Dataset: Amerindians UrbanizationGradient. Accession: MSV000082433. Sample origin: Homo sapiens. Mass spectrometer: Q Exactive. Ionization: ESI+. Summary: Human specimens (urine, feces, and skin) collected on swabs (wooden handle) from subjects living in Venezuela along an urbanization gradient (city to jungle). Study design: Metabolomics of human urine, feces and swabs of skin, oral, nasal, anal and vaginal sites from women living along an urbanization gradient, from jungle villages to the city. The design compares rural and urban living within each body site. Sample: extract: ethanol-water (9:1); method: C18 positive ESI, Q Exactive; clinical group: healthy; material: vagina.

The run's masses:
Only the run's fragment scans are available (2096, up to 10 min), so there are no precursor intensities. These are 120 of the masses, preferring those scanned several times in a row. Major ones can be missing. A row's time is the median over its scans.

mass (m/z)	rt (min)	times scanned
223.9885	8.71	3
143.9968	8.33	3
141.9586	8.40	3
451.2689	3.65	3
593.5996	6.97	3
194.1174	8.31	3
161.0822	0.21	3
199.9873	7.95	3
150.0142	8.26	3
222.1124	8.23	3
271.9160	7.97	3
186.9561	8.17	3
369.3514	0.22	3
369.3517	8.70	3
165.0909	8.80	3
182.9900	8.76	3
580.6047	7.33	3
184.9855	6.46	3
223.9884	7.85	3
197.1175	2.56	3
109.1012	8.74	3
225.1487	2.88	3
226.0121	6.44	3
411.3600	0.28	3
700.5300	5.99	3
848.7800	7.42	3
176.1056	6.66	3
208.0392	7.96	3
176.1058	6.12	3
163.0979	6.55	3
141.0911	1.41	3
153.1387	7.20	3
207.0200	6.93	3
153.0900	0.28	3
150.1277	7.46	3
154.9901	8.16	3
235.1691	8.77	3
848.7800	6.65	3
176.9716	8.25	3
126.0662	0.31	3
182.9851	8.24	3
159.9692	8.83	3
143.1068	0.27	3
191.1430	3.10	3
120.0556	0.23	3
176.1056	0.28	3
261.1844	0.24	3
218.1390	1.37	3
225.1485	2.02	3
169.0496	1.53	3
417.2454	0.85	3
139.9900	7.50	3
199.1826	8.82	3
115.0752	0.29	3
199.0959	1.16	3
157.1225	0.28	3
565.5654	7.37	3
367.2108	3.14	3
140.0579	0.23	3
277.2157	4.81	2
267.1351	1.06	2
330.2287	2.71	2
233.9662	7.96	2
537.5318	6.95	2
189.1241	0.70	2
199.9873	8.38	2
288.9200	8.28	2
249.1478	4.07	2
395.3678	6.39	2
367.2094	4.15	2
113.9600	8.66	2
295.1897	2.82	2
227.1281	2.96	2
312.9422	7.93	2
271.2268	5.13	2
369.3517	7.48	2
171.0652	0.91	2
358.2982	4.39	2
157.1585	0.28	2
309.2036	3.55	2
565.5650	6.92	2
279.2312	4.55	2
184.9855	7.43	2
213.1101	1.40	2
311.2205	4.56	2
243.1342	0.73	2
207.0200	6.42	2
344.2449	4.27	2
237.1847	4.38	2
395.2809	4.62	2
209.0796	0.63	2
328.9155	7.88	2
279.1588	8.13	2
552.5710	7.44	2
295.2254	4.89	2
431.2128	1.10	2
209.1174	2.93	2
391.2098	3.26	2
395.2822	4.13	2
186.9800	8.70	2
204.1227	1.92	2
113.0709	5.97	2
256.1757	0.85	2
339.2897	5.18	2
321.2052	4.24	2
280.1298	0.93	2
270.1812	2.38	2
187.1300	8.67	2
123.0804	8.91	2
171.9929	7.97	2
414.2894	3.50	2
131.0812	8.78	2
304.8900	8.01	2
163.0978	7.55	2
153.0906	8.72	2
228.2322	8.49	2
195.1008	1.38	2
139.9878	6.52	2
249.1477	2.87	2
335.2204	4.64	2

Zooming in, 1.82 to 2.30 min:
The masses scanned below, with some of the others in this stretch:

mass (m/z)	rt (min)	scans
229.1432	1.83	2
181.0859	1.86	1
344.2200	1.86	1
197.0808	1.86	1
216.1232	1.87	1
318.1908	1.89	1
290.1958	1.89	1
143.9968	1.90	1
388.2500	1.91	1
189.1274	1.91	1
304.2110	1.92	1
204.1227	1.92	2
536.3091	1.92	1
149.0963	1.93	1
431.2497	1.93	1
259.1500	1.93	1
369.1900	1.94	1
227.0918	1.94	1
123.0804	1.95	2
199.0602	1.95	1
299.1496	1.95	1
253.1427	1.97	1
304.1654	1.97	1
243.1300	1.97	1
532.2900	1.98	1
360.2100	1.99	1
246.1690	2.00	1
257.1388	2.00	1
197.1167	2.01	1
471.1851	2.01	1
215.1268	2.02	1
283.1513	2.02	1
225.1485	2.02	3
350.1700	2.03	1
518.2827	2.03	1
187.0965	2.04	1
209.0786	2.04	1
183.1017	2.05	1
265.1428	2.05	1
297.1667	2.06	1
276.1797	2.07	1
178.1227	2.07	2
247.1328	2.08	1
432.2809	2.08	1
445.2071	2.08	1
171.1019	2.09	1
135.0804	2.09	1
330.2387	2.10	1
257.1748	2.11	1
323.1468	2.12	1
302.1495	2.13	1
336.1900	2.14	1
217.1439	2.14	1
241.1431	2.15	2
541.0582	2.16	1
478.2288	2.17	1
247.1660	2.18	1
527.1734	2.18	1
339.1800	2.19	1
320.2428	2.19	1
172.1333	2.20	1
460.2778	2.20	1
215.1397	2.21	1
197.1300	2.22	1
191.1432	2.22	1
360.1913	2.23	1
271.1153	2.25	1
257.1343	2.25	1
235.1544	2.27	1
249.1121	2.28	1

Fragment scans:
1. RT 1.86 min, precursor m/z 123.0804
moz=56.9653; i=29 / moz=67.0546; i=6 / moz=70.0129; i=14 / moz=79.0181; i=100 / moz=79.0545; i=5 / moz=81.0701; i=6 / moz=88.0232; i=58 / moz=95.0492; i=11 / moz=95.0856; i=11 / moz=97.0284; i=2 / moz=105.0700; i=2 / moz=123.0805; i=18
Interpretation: C8H11O+; most likely C8H10O as [M+H]+. No structure assigned.
Peaks: 67.0546 C5H7+ loss of C3H4O | 79.0181 C5H3O+ loss of C3H8 | 79.0545 C6H7+ loss of C2H4O | 81.0701 C6H9+ loss of C2H2O | 95.0492 C6H7O+ loss of C2H4 | 95.0856 C7H11+ loss of CO

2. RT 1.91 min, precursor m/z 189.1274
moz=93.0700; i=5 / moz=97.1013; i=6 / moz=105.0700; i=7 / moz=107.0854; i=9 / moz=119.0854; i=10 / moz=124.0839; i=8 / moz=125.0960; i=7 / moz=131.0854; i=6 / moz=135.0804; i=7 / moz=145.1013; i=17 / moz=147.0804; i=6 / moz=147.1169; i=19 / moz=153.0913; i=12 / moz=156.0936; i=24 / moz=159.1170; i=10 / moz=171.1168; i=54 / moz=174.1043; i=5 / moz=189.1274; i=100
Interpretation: Ion formula C13H17O+; adduct and structure open.
Peaks: 93.0700 C7H9+ loss of C6H8O | 97.1013 C7H13+ loss of C6H4O | 105.0700 C8H9+ loss of C5H8O | 107.0854 C8H11+ loss of C5H6O | 119.0854 C9H11+ loss of C4H6O | 131.0854 C10H11+ loss of C3H6O | 135.0804 C9H11O+ loss of C4H6 | 145.1013 C11H13+ loss of C2H4O | 147.0804 C10H11O+ loss of C3H6 | 147.1169 C11H15+ loss of C2H2O | 156.0936 C12H12+• | 159.1170 C12H15+ loss of CH2O | 171.1168 C13H15+ loss of H2O | 174.1043 C12H14O+• | 189.1274 precursor

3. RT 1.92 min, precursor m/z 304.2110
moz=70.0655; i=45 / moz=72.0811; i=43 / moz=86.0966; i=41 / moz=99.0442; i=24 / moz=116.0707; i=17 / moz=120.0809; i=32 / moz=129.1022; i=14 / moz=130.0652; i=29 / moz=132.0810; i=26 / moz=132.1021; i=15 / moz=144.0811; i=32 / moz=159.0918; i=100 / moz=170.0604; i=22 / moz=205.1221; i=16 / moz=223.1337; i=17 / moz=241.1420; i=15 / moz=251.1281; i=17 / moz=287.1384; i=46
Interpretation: Ion formula probably C15H30NO5+. A better scan would help confirm this.
Peaks: 70.0655 C4H8N+ | 72.0811 C4H10N+ | 86.0966 C5H12N+ | 99.0442 C5H7O2+ | 116.0707 C5H10NO2+ | 120.0809 C8H10N+ | 130.0652 C9H8N+ | 132.0810 C9H10N+ | 132.1021 C6H14NO2+ | 144.0811 C10H10N+ | 205.1221 C13H17O2+ | 223.1337 C13H19O3+

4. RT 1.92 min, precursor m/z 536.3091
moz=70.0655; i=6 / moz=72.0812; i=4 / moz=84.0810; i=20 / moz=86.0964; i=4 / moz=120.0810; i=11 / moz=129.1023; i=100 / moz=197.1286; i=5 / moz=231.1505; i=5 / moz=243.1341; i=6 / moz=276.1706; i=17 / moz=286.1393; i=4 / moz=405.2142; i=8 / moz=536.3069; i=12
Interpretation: C26H42N5O7+; most likely C26H41N5O7 as [M+H]+. No structure assigned. Likely class: Polypeptides.
Peaks: 70.0655 C4H8N+ | 84.0810 C5H10N+ | 120.0810 C8H10N+ | 129.1023 C6H13N2O+ | 197.1286 C10H17N2O2+ | 231.1505 C14H19N2O+ | 243.1341 C11H19N2O4+ | 276.1706 C15H22N3O2+ | 286.1393 C12H20N3O5+ | 405.2142 C20H29N4O5+ | 536.3069 precursor
Possible structures for C26H41N5O7 [M+H]+ (probability): CC(C)CC(NC(=O)C(CCC(=O)O)NC(=O)C(CCCCN)NC(=O)C(N)Cc1ccccc1)C(=O)O (in silico) (7%) | CCC(C)C(NC(=O)C(CCC(=O)O)NC(=O)C(CCCCN)NC(=O)C(N)Cc1ccccc1)C(=O)O (in silico) (3%) | not listed (90%)

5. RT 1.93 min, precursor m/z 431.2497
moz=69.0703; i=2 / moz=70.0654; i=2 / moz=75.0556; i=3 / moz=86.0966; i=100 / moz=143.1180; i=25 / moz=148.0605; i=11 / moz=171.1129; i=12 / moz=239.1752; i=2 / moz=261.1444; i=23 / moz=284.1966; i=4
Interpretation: C19H35N4O7+; most likely C19H34N4O7 as [M+H]+. No structure assigned.
Peaks: 86.0966 C5H12N+ | 143.1180 C7H15N2O+ | 148.0605 C5H10NO4+ | 171.1129 C8H15N2O2+ | 261.1444 C11H21N2O5+ | 284.1966 C14H26N3O3+
Possible structures for C19H34N4O7 [M+H]+ (probability): CCC(C)C(NC(=O)CN)C(=O)NC(C(=O)NC(CCC(=O)O)C(=O)O)C(C)CC (in silico) (8%) | CCC(C)C(NC(=O)CN)C(=O)NC(CC(C)C)C(=O)NC(CCC(=O)O)C(=O)O (in silico) (4%) | CC(C)CC(N)C(=O)NCC(=O)NC(CC(C)C)C(=O)NC(CCC(=O)O)C(=O)O (4%) | not listed (84%)

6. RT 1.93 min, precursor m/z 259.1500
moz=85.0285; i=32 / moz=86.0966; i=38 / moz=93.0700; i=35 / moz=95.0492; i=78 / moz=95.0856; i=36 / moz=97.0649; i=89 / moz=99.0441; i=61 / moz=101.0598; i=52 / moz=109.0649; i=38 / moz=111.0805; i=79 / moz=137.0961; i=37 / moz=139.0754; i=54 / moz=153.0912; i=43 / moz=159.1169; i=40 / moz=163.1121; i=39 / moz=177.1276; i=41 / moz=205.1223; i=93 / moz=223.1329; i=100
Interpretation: Ion formula probably C9H19N6O3+. The call may need more than this one scan.
Peaks: 85.0285 C4H5O2+ | 86.0966 C5H12N+ | 99.0441 C5H7O2+ | 101.0598 C5H9O2+
Possible structures for C9H18N6O3 [M+H]+ (probability): NC(=O)C(CCCN=C(N)N)NC(=O)CNC=O (9%) | NC(=O)CNC(=O)C(CCCN=C(N)N)NC=O (in silico) (7%) | not listed (84%)

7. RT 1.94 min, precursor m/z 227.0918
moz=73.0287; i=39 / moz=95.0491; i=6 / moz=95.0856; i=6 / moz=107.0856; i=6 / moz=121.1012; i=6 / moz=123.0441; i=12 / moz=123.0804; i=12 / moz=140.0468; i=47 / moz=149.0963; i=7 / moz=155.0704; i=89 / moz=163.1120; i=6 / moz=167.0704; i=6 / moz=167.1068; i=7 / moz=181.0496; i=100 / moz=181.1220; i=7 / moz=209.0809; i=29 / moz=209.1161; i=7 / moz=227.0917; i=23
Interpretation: C11H15O5+; most likely C11H14O5 as [M+H]+. No structure assigned. Likely class: Organooxygen compounds.
Peaks: 73.0287 C3H5O2+ | 95.0491 C6H7O+ | 95.0856 C7H11+ | 107.0856 C8H11+ | 123.0441 C7H7O2+ | 140.0468 C7H8O3+• | 149.0963 C10H13O+ loss of CH2O4 | 155.0704 C8H11O3+ loss of C3H4O2 | 167.0704 C9H11O3+ loss of C2H4O2 | 181.0496 C9H9O4+ loss of C2H6O | 209.0809 C11H13O4+ loss of H2O | 227.0917 precursor
Possible structures for C11H14O5 [M+H]+ (probability): COc1cc(C(=O)CCO)cc(OC)c1O (44%) | COc1cc(C(=O)CCO)cc(CO)c1O (3%) | not listed (53%)

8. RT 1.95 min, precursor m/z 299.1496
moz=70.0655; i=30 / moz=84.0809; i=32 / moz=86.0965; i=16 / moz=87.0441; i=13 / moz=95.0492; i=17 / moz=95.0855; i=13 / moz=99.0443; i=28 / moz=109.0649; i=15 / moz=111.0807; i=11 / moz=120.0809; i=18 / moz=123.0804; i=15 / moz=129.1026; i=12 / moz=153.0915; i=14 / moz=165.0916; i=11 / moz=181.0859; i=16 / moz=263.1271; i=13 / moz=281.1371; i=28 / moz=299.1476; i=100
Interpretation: Losses from the precursor: C6H10O4 to 153.0915. Low-mass fragments fit 129.1026 C6H13N2O+, 120.0809 C8H10N+, 95.0855 C7H11+, 87.0441 C4H7O2+, 86.0965 C5H12N+, 84.0809 C5H10N+, 70.0655 C4H8N+. Tentative formulas, best first: C16H19N4O2+ 0.40.

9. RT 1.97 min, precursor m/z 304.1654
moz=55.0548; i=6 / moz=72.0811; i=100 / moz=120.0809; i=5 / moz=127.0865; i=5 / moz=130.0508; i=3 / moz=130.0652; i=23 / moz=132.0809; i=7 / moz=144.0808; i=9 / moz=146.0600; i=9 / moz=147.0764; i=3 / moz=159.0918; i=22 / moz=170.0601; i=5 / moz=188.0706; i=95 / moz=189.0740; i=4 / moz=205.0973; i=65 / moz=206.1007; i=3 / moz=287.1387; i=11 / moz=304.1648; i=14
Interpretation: Putatively Val-trp (C16H21N3O3, [M+H]+): CC(C)C(N)C(=O)NC(Cc1c[nH]c2ccccc12)C(=O)O. Belongs to Organic acids and derivatives / Carboxylic acids and derivatives.
Peaks: 55.0548 C4H7+ | 72.0811 C4H10N+ valine immonium | 120.0809 C8H10N+ | 127.0865 C6H11N2O+ | 130.0652 C9H8N+ indolylmethyl (quinolinium) | 132.0809 C9H10N+ (*Cc1c[nH]c2ccccc12) | 144.0808 C10H10N+ | 146.0600 C9H8NO+ | 159.0918 C10H11N2+ tryptophan immonium | 170.0601 C11H8NO+ | 188.0706 C11H10NO2+ (*C(Cc1c[nH]c2ccccc12)C(=O)O) | 205.0973 C11H13N2O2+ (*NC(Cc1c[nH]c2ccccc12)C(=O)O) | 287.1387 C16H19N2O3+ loss of NH3 | 304.1648 precursor

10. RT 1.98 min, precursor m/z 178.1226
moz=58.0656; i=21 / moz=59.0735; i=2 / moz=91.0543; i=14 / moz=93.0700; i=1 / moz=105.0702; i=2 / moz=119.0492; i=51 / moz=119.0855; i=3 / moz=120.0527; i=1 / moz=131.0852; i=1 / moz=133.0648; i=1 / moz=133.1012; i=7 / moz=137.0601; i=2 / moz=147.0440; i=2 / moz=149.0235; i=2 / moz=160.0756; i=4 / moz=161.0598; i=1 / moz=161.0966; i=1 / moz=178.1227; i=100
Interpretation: Ion formula C11H16NO+; adduct and structure open.
Peaks: 58.0656 C3H8N+ | 91.0543 C7H7+ loss of C4H9NO | 105.0702 C8H9+ loss of C3H7NO | 119.0492 C8H7O+ loss of C3H9N | 119.0855 C9H11+ loss of C2H5NO | 178.1227 precursor
Possible structures for C11H16NO [M]+ (probability): (2-formylphenyl)methyl-trimethylazanium, C[N+](C)(C)Cc1ccccc1C=O (16%) | trimethyl(phenacyl)azanium, C[N+](C)(C)CC(=O)c1ccccc1 (9%) | (3-formylphenyl)methyl-trimethylazanium, C[N+](C)(C)Cc1cccc(C=O)c1 (6%) | not listed (69%)

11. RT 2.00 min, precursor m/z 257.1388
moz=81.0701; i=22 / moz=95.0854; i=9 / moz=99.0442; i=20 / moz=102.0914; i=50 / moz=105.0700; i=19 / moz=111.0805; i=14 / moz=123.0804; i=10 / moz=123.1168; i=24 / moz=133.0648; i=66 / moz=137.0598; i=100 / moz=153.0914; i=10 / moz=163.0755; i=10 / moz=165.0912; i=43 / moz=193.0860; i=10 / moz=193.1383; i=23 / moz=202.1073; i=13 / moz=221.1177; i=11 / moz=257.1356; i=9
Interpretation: C13H21O5+; most likely C13H20O5 as [M+H]+. No structure assigned.
Peaks: 81.0701 C6H9+ | 95.0854 C7H11+ | 99.0442 C5H7O2+ | 105.0700 C8H9+ | 111.0805 C7H11O+ | 123.1168 C9H15+ | 133.0648 C9H9O+ | 137.0598 C8H9O2+ | 153.0914 C9H13O2+ | 163.0755 C10H11O2+ | 165.0912 C10H13O2+ loss of C3H8O3 | 193.0860 C11H13O3+ | 221.1177 C13H17O3+ loss of 2 H2O | 257.1356 precursor

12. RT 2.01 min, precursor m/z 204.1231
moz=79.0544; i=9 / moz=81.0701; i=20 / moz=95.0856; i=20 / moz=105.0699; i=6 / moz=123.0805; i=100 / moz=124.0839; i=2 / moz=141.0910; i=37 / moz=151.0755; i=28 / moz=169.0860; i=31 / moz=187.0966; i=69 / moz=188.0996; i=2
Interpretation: Ion formula C9H18NO4+; adduct and structure open.
Peaks: 79.0544 C6H7+ | 81.0701 C6H9+ | 95.0856 C7H11+ | 105.0699 C8H9+ | 141.0910 C8H13O2+ loss of CH5NO2 | 151.0755 C9H11O2+ loss of 2 H2O + NH3 | 169.0860 C9H13O3+ loss of H2O + NH3 | 187.0966 C9H15O4+ loss of NH3

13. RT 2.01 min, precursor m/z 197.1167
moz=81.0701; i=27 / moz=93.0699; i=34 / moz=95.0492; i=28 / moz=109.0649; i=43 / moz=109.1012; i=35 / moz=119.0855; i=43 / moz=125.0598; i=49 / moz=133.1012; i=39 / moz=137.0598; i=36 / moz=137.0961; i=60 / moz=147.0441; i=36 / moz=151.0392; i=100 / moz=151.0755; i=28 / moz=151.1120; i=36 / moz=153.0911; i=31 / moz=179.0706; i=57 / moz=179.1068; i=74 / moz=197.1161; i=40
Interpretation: Ion formula C11H17O3+; adduct and structure open.
Peaks: 81.0701 C6H9+ | 93.0699 C7H9+ | 95.0492 C6H7O+ | 109.0649 C7H9O+ loss of C4H8O2 | 109.1012 C8H13+ loss of C3H4O3 | 119.0855 C9H11+ loss of C2H6O3 | 125.0598 C7H9O2+ loss of C4H8O | 137.0598 C8H9O2+ loss of C3H8O | 137.0961 C9H13O+ loss of C2H4O2 | 151.0755 C9H11O2+ loss of C2H6O | 151.1120 C10H15O+ loss of CH2O2 | 153.0911 C9H13O2+ loss of C2H4O | 179.1068 C11H15O2+ loss of H2O | 197.1161 precursor

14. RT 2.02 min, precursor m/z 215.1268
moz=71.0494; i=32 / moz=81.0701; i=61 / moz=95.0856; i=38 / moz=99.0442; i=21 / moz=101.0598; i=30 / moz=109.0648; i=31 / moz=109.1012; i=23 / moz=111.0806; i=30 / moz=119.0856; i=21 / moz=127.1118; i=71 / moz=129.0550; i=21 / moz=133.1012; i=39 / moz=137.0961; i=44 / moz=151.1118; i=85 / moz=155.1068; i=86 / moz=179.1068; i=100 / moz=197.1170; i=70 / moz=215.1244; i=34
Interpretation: C11H19O4+; most likely C11H18O4 as [M+H]+. No structure assigned.
Peaks: 71.0494 C4H7O+ | 81.0701 C6H9+ | 95.0856 C7H11+ | 99.0442 C5H7O2+ | 101.0598 C5H9O2+ | 109.0648 C7H9O+ | 109.1012 C8H13+ | 111.0806 C7H11O+ | 119.0856 C9H11+ | 127.1118 C8H15O+ loss of C3H4O3 | 129.0550 C6H9O3+ loss of C5H10O | 137.0961 C9H13O+ loss of C2H6O3 | 151.1118 C10H15O+ loss of CH2O2 + H2O | 155.1068 C9H15O2+ loss of C2H4O2 | 179.1068 C11H15O2+ loss of 2 H2O | 197.1170 C11H17O3+ loss of H2O

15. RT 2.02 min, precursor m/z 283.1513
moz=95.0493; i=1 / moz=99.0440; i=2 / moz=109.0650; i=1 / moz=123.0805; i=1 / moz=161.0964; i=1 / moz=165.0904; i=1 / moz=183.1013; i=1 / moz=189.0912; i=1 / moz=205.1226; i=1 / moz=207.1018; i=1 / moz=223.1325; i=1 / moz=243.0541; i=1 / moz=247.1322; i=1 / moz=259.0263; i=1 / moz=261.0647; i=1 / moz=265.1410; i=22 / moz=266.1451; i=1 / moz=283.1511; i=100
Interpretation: C13H24NaO5+; most likely C13H24O5 as [M+Na]+. No structure assigned.
Peaks: 95.0493 C6H7O+ | 99.0440 C5H7O2+ | 205.1226 C13H17O2+ | 265.1410 C13H22NaO4+ loss of H2O | 283.1511 precursor

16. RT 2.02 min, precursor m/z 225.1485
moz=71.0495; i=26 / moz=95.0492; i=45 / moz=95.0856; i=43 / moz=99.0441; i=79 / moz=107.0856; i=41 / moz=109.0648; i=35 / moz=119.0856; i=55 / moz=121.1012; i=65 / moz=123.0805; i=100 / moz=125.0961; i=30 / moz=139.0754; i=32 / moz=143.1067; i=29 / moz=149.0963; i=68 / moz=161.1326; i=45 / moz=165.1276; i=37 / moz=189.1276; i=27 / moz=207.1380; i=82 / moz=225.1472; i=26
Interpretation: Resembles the [M+H]+ spectrum of 7-methylidene-10-oxo-4-propan-2-ylundec-5-enoic acid (C=C(C=CC(CCC(=O)O)C(C)C)CCC(C)=O, m/z 253.1798); the precursor differs by -C2H4. Ion C13H21O3+, neutral C13H20O3. The scaffold is a hypothesis.
Peaks: 95.0492 C6H7O+ | 95.0856 C7H11+ | 99.0441 C5H7O2+ | 107.0856 C8H11+ | 109.0648 C7H9O+ | 119.0856 C9H11+ | 149.0963 C10H13O+ loss of C3H8O2 | 161.1326 C12H17+ loss of CH2O2 + H2O | 165.1276 C11H17O+ loss of C2H4O2 | 189.1276 C13H17O+ loss of 2 H2O | 207.1380 C13H19O2+ loss of H2O | 225.1472 precursor

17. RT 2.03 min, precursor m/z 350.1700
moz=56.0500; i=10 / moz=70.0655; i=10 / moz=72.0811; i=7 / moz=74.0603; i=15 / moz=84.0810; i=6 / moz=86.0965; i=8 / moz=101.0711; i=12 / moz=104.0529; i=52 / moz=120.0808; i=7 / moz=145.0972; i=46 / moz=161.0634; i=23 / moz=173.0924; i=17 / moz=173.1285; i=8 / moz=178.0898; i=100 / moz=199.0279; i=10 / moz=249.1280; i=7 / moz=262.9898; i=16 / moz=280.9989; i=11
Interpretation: Ion formula probably C17H24N3O5+. A better scan would help confirm this. Some main peaks are unassigned, so the spectrum may be mixed.

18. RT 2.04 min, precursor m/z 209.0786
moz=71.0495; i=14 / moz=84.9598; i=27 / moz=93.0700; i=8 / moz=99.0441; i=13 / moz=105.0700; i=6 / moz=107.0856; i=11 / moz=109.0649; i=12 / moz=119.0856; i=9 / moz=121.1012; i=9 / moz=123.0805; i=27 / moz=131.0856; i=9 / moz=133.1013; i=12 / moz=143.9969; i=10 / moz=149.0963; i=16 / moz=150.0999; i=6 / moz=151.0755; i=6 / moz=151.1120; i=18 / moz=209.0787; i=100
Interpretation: Low-mass fragments fit 107.0856 C8H11+, 93.0700 C7H9+, 71.0495 C4H7O+.

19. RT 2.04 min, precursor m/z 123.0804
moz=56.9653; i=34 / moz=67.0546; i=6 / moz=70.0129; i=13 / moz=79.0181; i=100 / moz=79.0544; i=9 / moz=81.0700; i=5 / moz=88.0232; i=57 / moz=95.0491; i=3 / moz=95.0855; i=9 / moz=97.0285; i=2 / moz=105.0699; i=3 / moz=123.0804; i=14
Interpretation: C8H11O+; most likely C8H10O as [M+H]+. No structure assigned.

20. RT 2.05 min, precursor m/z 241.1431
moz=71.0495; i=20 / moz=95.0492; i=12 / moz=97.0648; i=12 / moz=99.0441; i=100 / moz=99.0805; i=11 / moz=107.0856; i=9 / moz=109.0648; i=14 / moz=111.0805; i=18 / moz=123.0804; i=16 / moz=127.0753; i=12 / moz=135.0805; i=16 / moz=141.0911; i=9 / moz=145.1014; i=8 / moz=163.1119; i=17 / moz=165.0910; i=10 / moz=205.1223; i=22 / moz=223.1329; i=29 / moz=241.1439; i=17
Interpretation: Ion formula C13H21O4+; adduct and structure open.
Peaks: 71.0495 C4H7O+ | 95.0492 C6H7O+ | 97.0648 C6H9O+ | 99.0441 C5H7O2+ | 99.0805 C6H11O+ | 107.0856 C8H11+ | 109.0648 C7H9O+ | 111.0805 C7H11O+ | 127.0753 C7H11O2+ | 135.0805 C9H11O+ | 141.0911 C8H13O2+ | 145.1014 C11H13+ | 163.1119 C11H15O+ loss of C2H6O3 | 165.0910 C10H13O2+ loss of C3H8O2 | 205.1223 C13H17O2+ loss of 2 H2O | 223.1329 C13H19O3+ loss of H2O | 241.1439 precursor

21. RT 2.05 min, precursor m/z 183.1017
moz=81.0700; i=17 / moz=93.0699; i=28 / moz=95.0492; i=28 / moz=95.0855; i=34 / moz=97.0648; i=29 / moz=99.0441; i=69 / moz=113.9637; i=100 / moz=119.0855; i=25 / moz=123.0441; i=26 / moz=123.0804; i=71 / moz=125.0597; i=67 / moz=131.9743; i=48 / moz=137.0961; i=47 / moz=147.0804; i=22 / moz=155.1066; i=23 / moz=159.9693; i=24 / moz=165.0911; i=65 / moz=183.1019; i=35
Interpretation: Ion formula C10H15O3+; adduct and structure open.
Peaks: 81.0700 C6H9+ | 93.0699 C7H9+ loss of C3H6O3 | 95.0492 C6H7O+ loss of C4H8O2 | 95.0855 C7H11+ loss of C3H4O3 | 97.0648 C6H9O+ loss of C4H6O2 | 99.0441 C5H7O2+ loss of C5H8O | 119.0855 C9H11+ loss of CH2O2 + H2O | 123.0441 C7H7O2+ loss of C3H8O | 125.0597 C7H9O2+ loss of C3H6O | 137.0961 C9H13O+ loss of CH2O2 | 147.0804 C10H11O+ loss of 2 H2O | 155.1066 C9H15O2+ loss of CO | 165.0911 C10H13O2+ loss of H2O | 183.1019 precursor

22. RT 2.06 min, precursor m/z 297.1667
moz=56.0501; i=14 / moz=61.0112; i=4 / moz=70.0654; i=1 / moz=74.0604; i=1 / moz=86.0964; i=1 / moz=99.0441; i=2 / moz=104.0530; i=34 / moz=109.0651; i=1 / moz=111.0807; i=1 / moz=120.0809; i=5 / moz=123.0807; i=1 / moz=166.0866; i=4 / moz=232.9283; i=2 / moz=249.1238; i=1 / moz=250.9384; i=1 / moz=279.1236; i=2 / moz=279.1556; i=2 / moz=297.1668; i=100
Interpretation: Reads as inorganic or metal-containing ion. A better scan would help confirm this.

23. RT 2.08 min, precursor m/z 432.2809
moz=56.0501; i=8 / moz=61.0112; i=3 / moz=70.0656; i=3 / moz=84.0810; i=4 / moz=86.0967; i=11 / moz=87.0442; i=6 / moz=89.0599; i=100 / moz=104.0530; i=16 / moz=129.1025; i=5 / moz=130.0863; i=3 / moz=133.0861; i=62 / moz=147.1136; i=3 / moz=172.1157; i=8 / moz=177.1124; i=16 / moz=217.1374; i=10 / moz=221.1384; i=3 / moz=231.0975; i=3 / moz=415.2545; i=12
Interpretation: Likely Nonaethylene glycol, OCCOCCOCCOCCOCCOCCOCCOCCOCCO (C18H38O10, [M+NH4]+). Likely class: Organooxygen compounds.
Peaks: 87.0442 C4H7O2+ | 89.0599 C4H9O2+ (*CCOCCO) | 177.1124 C8H17O4+ (*CCOCCOCCOCCO) | 415.2545 C18H39O10+ loss of NH3
Possible structures for C18H38O10 [M+NH4]+ (probability): Nonaethylene glycol, OCCOCCOCCOCCOCCOCCOCCOCCOCCO (84%) | not listed (16%)

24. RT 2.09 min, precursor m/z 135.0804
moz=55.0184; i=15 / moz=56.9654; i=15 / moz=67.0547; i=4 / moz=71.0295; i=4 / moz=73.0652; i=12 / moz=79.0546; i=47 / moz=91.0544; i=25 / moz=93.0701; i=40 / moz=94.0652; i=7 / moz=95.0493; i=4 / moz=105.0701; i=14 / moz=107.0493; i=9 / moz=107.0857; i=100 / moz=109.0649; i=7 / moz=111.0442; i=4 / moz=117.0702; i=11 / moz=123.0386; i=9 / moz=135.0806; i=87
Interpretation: Ion formula C9H11O+; adduct and structure open.
Peaks: 55.0184 C3H3O+ loss of C6H8 | 79.0546 C6H7+ loss of C3H4O | 91.0544 C7H7+ loss of C2H4O | 93.0701 C7H9+ loss of C2H2O | 105.0701 C8H9+ loss of CH2O | 107.0493 C7H7O+ loss of C2H4 | 107.0857 C8H11+ loss of CO | 109.0649 C7H9O+ loss of C2H2 | 117.0702 C9H9+ loss of H2O | 135.0806 precursor

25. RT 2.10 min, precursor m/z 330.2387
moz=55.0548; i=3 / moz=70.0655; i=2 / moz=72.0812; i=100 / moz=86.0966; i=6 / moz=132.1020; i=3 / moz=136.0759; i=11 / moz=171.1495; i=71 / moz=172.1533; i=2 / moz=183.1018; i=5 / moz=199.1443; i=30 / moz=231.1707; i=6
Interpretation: C16H32N3O4+; most likely C16H31N3O4 as [M+H]+. No structure assigned.
Peaks: 72.0812 C4H10N+ | 86.0966 C5H12N+ | 136.0759 C8H10NO+ | 171.1495 C9H19N2O+ | 183.1018 C10H15O3+ | 199.1443 C10H19N2O2+ | 231.1707 C11H23N2O3+ loss of C5H9NO
Possible structures for C16H31N3O4 [M+H]+ (probability): Val-Val-Leu, CC(C)CC(NC(=O)C(NC(=O)C(N)C(C)C)C(C)C)C(=O)O (29%) | Val-Val-Ile, CCC(C)C(NC(=O)C(NC(=O)C(N)C(C)C)C(C)C)C(=O)O (18%) | not listed (53%)

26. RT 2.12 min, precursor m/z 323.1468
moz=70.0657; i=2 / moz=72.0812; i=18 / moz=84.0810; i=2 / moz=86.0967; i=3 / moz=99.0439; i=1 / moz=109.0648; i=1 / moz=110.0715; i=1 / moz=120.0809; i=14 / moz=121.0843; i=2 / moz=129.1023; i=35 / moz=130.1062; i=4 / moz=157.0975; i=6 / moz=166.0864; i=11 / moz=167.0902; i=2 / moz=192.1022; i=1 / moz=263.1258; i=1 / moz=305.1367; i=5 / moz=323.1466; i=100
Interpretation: Losses from the precursor: H2O to 305.1367. Low-mass fragments fit 120.0809 C8H10N+, 86.0967 C5H12N+, 84.0810 C5H10N+, 72.0812 C4H10N+.

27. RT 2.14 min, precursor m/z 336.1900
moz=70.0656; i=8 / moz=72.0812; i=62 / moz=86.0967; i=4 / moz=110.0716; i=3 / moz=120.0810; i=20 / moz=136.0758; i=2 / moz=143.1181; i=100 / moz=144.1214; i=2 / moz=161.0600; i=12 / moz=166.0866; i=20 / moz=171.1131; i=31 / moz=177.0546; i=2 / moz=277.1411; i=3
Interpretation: Tentatively Ala-Val-Phe, CC(N)C(=O)NC(C(=O)NC(Cc1ccccc1)C(=O)O)C(C)C or a related isomer (C17H25N3O4, [M+H]+). Likely class: Polypeptides.
Peaks: 70.0656 C4H8N+ | 72.0812 C4H10N+ | 86.0967 C5H12N+ | 120.0810 C8H10N+ | 143.1181 C7H15N2O+ | 161.0600 C10H9O2+ | 166.0866 C9H12NO2+ | 171.1131 C8H15N2O2+
Possible structures for C17H25N3O4 [M+H]+ (probability): Ala-Val-Phe, CC(N)C(=O)NC(C(=O)NC(Cc1ccccc1)C(=O)O)C(C)C (25%) | Val-Ala-Phe, CC(NC(=O)C(N)C(C)C)C(=O)NC(Cc1ccccc1)C(=O)O (7%) | not listed (68%)

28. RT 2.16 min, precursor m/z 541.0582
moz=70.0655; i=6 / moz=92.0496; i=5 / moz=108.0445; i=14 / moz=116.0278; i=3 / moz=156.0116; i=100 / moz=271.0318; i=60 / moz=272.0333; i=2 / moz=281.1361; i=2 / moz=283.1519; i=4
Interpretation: The ion at 271.0318 would be the monomer if this is a proton-bound dimer. Low-mass fragments fit 92.0496 C6H6N+, 70.0655 C4H8N+.

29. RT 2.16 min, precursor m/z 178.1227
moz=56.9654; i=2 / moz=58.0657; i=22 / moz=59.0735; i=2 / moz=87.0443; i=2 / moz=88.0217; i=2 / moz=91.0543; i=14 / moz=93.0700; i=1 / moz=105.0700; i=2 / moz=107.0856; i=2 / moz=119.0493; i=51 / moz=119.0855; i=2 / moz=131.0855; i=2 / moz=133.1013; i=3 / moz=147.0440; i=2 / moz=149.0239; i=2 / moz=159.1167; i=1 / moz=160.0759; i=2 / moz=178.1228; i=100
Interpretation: Ion formula C11H16NO+; adduct and structure open.
Peaks: 58.0657 C3H8N+ | 91.0543 C7H7+ loss of C4H9NO | 107.0856 C8H11+ loss of C3H5NO | 119.0493 C8H7O+ loss of C3H9N | 178.1228 precursor
Possible structures for C11H16NO [M]+ (probability): (2-formylphenyl)methyl-trimethylazanium, C[N+](C)(C)Cc1ccccc1C=O (16%) | trimethyl(phenacyl)azanium, C[N+](C)(C)CC(=O)c1ccccc1 (9%) | (3-formylphenyl)methyl-trimethylazanium, C[N+](C)(C)Cc1cccc(C=O)c1 (6%) | not listed (69%)

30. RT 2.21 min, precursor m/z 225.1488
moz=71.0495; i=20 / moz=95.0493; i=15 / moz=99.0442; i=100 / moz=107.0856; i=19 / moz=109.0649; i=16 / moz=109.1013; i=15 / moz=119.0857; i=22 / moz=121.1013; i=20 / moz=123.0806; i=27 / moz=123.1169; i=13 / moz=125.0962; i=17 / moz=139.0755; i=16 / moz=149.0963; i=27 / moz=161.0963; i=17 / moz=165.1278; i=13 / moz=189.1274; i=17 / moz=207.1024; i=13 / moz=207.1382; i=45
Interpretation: Ion formula C13H21O3+; adduct and structure open.
Peaks: 71.0495 C4H7O+ | 95.0493 C6H7O+ | 99.0442 C5H7O2+ | 107.0856 C8H11+ | 109.0649 C7H9O+ | 109.1013 C8H13+ | 119.0857 C9H11+ | 123.1169 C9H15+ | 139.0755 C8H11O2+ loss of C5H10O | 149.0963 C10H13O+ loss of C3H8O2 | 161.0963 C11H13O+ | 165.1278 C11H17O+ loss of C2H4O2 | 189.1274 C13H17O+ loss of 2 H2O | 207.1382 C13H19O2+ loss of H2O

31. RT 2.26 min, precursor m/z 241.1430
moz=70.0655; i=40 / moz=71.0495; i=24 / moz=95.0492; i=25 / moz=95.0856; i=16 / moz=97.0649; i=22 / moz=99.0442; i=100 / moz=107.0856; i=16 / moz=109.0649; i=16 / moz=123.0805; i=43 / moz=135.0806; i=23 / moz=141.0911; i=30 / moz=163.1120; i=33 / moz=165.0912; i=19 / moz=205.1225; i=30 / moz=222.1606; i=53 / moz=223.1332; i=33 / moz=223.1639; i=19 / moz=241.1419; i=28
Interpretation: Losses from the precursor: H2O to 223.1332, 2 H2O to 205.1225, C6H10O4 to 95.0856. Low-mass fragments fit 107.0856 C8H11+, 95.0856 C7H11+, 71.0495 C4H7O+, 70.0655 C4H8N+.

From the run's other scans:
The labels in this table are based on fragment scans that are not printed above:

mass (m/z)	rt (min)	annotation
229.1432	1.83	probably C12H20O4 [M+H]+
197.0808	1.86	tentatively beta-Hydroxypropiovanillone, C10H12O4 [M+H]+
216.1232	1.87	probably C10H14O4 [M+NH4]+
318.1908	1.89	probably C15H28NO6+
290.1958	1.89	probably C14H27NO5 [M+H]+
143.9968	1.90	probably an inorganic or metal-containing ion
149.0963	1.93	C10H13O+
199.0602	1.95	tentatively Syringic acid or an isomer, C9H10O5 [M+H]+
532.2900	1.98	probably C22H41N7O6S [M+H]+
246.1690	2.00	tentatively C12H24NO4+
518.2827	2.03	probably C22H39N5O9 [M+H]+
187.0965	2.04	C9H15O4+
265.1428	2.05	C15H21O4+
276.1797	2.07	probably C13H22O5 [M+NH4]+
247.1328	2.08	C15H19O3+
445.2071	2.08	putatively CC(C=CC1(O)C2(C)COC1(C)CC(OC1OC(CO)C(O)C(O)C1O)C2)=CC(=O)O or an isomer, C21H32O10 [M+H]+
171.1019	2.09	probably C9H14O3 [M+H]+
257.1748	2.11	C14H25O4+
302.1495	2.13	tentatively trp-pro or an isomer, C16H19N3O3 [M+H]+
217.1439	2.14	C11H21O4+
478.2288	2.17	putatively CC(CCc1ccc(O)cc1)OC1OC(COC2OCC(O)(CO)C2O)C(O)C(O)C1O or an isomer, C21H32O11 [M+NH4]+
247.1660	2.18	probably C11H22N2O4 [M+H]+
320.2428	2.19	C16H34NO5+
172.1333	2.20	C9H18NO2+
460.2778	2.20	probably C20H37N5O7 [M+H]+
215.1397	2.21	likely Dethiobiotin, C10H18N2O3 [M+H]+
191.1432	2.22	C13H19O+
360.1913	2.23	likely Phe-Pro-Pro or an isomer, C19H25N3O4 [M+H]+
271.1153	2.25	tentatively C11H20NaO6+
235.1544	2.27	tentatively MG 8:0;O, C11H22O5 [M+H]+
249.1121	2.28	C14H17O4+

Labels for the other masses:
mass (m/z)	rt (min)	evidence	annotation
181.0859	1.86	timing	probably [M+H-H2O]+ of the molecule that gives 216.1232 (C10H14O4)
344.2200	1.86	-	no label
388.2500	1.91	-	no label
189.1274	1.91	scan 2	C13H17O+
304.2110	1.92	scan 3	tentatively C15H30NO5+
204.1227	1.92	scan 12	C9H18NO4+
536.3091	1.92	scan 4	probably C26H41N5O7 [M+H]+
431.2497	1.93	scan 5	probably C19H34N4O7 [M+H]+
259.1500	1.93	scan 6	tentatively C9H19N6O3+
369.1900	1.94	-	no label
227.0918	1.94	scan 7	probably C11H14O5 [M+H]+
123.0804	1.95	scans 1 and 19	probably C8H10O [M+H]+
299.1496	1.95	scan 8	no label
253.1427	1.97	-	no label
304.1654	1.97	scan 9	putatively Val-trp, C16H21N3O3 [M+H]+
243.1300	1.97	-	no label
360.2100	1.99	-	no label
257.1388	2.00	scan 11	probably C13H20O5 [M+H]+
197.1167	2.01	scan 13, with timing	probably [M+H-H2O]+ of the molecule that gives 215.1268 (C11H18O4)
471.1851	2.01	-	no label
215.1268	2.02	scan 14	probably C11H18O4 [M+H]+
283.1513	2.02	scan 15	probably C13H24O5 [M+Na]+
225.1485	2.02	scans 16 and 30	probably C13H20O3 [M+H]+
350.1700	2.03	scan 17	tentatively C17H24N3O5+ (the spectrum may be mixed)
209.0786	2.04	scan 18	no label
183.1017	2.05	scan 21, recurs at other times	C10H15O3+ (perhaps background, or a peak's tail)
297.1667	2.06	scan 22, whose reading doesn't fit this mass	no label
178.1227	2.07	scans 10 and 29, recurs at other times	C11H16NO+ (perhaps background, or a peak's tail)
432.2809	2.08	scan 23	likely Nonaethylene glycol, C18H38O10 [M+NH4]+, usually a lab contaminant
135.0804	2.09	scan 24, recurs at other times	C9H11O+ (perhaps background, or a peak's tail)
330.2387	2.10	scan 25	probably C16H31N3O4 [M+H]+
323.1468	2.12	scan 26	no label
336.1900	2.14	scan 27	tentatively Ala-Val-Phe or an isomer, C17H25N3O4 [M+H]+
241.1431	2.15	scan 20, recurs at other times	C13H21O4+ (perhaps background, or a peak's tail)
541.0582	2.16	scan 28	no label
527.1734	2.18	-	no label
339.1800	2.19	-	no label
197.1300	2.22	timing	probably [M+H-H2O]+ of the molecule that gives 215.1397 (likely Dethiobiotin)
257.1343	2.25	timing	probably [M+Na]+ of the molecule that gives 235.1544 (tentatively MG 8:0;O)

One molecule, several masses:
- At 1.87 min, 2 masses probably come from one molecule, C10H14O4: 216.1232 [M+NH4]+ and 181.0859 [M+H-H2O]+.
- At 2.02 min, 2 masses probably come from one molecule, C11H18O4: 215.1268 [M+H]+ and 197.1167 [M+H-H2O]+.
- At 2.21 min, 2 masses probably come from one molecule, likely Dethiobiotin (C10H18N2O3): 215.1397 [M+H]+ and 197.1300 [M+H-H2O]+.
- At 2.27 min, 2 masses probably come from one molecule, tentatively MG 8:0;O (C11H22O5): 235.1544 [M+H]+ and 257.1343 [M+Na]+.